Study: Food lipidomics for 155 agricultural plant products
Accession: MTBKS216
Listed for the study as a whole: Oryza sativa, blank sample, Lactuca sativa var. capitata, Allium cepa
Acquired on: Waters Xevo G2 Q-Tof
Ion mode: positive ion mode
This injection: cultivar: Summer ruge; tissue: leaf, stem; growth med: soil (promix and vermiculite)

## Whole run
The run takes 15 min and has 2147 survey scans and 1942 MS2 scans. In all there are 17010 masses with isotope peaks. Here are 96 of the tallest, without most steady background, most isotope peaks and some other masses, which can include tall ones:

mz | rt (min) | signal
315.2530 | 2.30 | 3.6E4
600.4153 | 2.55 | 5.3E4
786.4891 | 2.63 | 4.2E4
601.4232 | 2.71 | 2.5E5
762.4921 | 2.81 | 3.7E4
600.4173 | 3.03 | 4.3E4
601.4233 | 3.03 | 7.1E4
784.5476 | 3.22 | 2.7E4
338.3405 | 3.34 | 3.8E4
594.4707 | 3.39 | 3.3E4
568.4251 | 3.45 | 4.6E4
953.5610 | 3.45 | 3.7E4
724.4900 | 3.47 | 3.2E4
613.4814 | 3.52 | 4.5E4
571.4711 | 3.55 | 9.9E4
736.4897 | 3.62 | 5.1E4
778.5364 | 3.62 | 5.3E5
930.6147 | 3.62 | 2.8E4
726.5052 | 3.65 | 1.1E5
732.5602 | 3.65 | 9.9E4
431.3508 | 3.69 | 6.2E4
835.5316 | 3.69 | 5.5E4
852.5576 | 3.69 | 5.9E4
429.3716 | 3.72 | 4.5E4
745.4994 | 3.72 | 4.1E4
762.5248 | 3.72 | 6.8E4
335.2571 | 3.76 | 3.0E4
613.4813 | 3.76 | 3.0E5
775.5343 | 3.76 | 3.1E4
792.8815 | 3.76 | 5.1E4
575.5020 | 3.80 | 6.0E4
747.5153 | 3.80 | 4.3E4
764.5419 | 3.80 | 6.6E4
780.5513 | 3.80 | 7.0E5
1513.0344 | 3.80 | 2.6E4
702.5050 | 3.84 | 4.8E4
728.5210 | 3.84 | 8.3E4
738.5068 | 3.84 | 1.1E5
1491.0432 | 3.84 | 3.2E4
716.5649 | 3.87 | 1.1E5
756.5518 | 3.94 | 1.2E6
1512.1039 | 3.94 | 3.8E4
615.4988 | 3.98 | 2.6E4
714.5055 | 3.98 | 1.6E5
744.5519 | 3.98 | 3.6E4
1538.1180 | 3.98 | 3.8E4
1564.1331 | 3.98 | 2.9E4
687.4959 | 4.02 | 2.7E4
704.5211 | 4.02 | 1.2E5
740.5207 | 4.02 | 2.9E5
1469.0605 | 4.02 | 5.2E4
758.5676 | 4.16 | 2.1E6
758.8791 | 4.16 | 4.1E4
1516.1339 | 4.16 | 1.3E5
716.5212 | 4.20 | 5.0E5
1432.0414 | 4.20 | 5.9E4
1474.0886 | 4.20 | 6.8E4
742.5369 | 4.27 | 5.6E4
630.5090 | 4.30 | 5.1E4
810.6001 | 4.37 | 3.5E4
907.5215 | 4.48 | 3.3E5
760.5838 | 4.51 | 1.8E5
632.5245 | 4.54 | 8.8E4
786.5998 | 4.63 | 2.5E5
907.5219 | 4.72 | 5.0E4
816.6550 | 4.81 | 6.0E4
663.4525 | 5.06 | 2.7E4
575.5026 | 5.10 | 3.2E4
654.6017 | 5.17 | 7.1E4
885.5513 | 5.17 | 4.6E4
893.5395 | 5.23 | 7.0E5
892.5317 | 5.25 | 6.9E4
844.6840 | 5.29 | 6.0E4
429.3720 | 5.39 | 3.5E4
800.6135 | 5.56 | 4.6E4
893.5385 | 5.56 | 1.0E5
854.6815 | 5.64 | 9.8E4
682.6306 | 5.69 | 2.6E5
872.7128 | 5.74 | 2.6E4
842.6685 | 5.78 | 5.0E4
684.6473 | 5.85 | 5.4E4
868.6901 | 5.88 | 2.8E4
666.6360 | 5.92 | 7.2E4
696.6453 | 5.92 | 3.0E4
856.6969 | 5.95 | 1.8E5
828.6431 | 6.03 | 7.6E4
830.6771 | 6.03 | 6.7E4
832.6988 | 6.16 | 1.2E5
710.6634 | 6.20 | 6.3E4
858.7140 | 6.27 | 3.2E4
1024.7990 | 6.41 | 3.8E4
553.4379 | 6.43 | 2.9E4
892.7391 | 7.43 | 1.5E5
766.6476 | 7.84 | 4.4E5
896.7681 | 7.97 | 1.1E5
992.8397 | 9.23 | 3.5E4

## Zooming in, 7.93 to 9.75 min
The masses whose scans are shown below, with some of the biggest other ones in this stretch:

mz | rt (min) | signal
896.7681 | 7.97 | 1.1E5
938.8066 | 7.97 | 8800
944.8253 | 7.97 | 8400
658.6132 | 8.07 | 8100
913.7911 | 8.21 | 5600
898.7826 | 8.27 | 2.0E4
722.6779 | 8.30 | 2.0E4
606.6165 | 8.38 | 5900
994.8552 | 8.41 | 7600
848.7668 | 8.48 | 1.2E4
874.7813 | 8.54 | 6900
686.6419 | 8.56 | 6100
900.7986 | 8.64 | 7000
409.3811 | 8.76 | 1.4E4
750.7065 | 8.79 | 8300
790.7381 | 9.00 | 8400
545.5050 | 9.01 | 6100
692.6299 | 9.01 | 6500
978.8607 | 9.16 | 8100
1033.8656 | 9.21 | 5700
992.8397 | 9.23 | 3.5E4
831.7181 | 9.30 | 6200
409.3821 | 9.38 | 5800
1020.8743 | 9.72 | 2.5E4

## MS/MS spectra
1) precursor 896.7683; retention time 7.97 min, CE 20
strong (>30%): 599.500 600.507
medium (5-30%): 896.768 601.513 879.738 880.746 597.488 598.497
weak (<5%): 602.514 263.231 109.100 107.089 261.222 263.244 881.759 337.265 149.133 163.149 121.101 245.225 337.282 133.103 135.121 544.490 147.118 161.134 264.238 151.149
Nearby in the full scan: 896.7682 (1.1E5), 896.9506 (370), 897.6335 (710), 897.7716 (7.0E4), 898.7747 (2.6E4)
triacylglycerol; TG 54:6; C57H98O6; [M+NH4]+. Sum composition; the individual chains are not resolved.
Assigned peaks:
597.488 C39H65O4+
599.500 C39H67O4+
601.513 C39H69O4+
879.738 C57H99O6+
880.746 C56H98NO6+
896.768 C57H102NO6+ (precursor)

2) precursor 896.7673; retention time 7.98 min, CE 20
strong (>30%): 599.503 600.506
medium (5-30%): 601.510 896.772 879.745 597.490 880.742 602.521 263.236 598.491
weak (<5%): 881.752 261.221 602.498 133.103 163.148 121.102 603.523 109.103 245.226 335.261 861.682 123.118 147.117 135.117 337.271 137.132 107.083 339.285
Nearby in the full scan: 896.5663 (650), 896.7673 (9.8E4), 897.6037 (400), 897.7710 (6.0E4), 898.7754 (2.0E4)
Composition C57H102NO6+; not identified further. (p = 1.00). Likely class: Glycerolipids.
Assigned peaks:
263.236 C18H31O+
597.490 C39H65O4+
599.503 C39H67O4+
602.521 C38H68NO4+
879.745 C57H99O6+
880.742 C56H98NO6+
896.772 C57H102NO6+ (precursor)

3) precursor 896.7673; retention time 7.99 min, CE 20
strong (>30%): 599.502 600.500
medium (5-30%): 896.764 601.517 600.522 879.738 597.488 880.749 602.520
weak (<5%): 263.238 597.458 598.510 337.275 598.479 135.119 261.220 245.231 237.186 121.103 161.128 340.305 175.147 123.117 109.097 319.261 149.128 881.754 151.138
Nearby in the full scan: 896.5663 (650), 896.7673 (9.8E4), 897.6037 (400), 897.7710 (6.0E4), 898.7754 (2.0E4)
Composition C57H102NO6+; not identified further. (p = 1.00).
Assigned peaks:
263.238 C18H31O+
597.458 C38H61O5+
597.488 C39H65O4+
598.510 C35H68NO6+
599.502 C39H67O4+
600.500 C38H66NO4+
600.522 C35H70NO6+
601.517 C39H69O4+
879.738 C57H99O6+
896.764 C57H102NO6+ (precursor)

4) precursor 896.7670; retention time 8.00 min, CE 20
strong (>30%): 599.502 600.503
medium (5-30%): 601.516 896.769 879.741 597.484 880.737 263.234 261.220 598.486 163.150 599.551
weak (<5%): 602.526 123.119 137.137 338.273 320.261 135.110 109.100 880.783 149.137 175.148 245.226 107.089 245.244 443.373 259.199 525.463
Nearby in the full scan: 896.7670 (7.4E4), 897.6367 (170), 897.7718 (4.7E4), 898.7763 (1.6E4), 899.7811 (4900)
Composition C57H102NO6+; not identified further. (p = 1.00).
Assigned peaks:
261.220 C18H29O+
263.234 C18H31O+
597.484 C39H65O4+
599.502 C39H67O4+
601.516 C39H69O4+
879.741 C57H99O6+
880.737 C56H98NO6+
896.769 C57H102NO6+ (precursor)

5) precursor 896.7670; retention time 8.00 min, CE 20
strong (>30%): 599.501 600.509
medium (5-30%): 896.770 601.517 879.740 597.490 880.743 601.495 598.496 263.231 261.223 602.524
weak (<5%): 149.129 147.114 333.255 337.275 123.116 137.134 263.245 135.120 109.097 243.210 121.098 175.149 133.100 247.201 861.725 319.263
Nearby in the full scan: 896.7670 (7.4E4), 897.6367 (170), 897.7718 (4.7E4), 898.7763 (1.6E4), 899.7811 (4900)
triacylglycerol; TG 54:6; C57H98O6; [M+NH4]+. Only the total of carbons and double bonds is known.
Assigned peaks:
261.223 C18H29O+
597.490 C39H65O4+
599.501 C39H67O4+
601.517 C39H69O4+
879.740 C57H99O6+
880.743 C56H98NO6+
896.770 C57H102NO6+ (precursor)

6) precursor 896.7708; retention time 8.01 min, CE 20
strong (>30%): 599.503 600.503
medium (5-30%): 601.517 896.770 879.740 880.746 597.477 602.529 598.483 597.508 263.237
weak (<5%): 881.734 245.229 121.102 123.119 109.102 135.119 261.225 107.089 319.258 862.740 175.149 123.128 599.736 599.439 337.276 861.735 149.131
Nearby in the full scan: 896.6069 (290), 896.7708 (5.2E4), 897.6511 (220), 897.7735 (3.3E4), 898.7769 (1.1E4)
Composition C57H102NO6+; not identified further. (p = 1.00). Likely class: Glycerolipids.
Assigned peaks:
121.102 C9H13+
245.229 C18H29+
263.237 C18H31O+
597.508 C36H69O6+
598.483 C38H64NO4+
599.503 C39H67O4+
601.517 C39H69O4+
879.740 C57H99O6+
880.746 C56H98NO6+
896.770 C57H102NO6+ (precursor)

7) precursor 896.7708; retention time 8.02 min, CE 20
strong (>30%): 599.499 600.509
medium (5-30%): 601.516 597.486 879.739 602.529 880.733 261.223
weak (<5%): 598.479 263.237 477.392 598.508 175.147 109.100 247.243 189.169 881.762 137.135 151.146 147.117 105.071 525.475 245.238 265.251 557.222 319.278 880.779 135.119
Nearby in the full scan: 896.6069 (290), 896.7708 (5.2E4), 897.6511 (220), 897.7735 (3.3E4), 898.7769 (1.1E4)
[M+NH4]+ of TG 54:6, C57H98O6 (rule-based lipid annotation). Sum composition; the individual chains are not resolved.
Assigned peaks:
261.223 C18H29O+
263.237 C18H31O+
477.392 C30H53O4+
597.486 C39H65O4+
598.479 C38H64NO4+
599.499 C39H67O4+
601.516 C39H69O4+
879.739 C57H99O6+
880.733 C56H98NO6+

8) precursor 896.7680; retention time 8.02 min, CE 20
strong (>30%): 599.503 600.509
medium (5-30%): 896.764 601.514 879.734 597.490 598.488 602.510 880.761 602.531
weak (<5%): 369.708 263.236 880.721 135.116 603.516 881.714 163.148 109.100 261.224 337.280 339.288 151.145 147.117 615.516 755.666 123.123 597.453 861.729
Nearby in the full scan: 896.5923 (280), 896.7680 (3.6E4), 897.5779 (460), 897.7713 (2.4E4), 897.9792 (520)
triacylglycerol; TG 54:6; C57H98O6; [M+NH4]+. Sum composition; the individual chains are not resolved.
Assigned peaks:
135.116 C10H15+
263.236 C18H31O+
597.490 C39H65O4+
598.488 C38H64NO4+
599.503 C39H67O4+
602.510 C38H68NO4+
602.531 C35H72NO6+
896.764 C57H102NO6+ (precursor)

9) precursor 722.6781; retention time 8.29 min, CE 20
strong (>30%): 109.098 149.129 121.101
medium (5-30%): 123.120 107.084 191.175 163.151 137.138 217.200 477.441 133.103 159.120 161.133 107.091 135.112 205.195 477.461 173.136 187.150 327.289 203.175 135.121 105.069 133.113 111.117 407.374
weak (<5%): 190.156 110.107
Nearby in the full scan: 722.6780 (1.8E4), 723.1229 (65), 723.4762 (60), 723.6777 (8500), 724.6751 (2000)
Best ion formula, uncertain: C49H88NO2+. Much of the strong signal is not assigned to this ion.

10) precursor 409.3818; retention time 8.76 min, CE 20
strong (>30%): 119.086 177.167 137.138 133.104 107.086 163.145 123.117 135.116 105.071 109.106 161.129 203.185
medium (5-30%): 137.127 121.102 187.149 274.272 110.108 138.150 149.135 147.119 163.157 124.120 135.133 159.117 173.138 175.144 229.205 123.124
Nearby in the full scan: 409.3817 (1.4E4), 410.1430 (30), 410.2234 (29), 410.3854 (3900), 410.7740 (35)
Best ion formula, uncertain: C30H49+. Much of the strong signal is not assigned to this ion.

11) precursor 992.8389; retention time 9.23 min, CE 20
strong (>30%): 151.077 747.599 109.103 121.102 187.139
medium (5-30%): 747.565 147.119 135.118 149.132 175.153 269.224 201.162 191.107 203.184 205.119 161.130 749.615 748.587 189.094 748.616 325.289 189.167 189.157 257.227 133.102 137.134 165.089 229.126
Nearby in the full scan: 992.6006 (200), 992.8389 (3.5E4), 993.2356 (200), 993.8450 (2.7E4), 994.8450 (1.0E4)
Fragments with one fitting formula: 137.134 C10H17+, 135.118 C10H15+, 121.102 C9H13+.

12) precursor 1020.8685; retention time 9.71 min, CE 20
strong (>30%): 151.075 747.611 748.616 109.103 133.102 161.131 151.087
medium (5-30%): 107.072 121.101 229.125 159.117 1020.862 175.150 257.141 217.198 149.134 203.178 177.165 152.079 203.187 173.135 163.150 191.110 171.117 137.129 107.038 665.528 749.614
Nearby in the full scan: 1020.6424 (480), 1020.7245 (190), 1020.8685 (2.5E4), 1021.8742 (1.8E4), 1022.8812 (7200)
Fragments with one fitting formula: 163.150 C12H19+, 149.134 C11H17+, 109.103 C8H13+.

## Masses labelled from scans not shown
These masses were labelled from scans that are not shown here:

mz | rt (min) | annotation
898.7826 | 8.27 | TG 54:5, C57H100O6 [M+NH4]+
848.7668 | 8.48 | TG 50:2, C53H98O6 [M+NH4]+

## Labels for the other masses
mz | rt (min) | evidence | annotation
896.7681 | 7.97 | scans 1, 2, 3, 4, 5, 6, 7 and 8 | TG 54:6, C57H98O6 [M+NH4]+
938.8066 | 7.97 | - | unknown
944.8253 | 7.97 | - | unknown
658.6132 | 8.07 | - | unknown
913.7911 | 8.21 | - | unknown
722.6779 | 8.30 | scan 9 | tentatively C49H88NO2+ (the spectrum may be mixed)
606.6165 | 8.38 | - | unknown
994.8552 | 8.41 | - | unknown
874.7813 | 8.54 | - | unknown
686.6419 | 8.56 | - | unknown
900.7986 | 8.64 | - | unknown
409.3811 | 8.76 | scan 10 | tentatively C30H49+ (the spectrum may be mixed)
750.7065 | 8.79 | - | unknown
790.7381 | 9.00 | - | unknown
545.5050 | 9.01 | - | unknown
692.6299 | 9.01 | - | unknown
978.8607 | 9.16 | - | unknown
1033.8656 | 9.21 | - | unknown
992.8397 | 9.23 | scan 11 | unknown
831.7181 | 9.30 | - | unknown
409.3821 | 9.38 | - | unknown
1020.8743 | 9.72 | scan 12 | unknown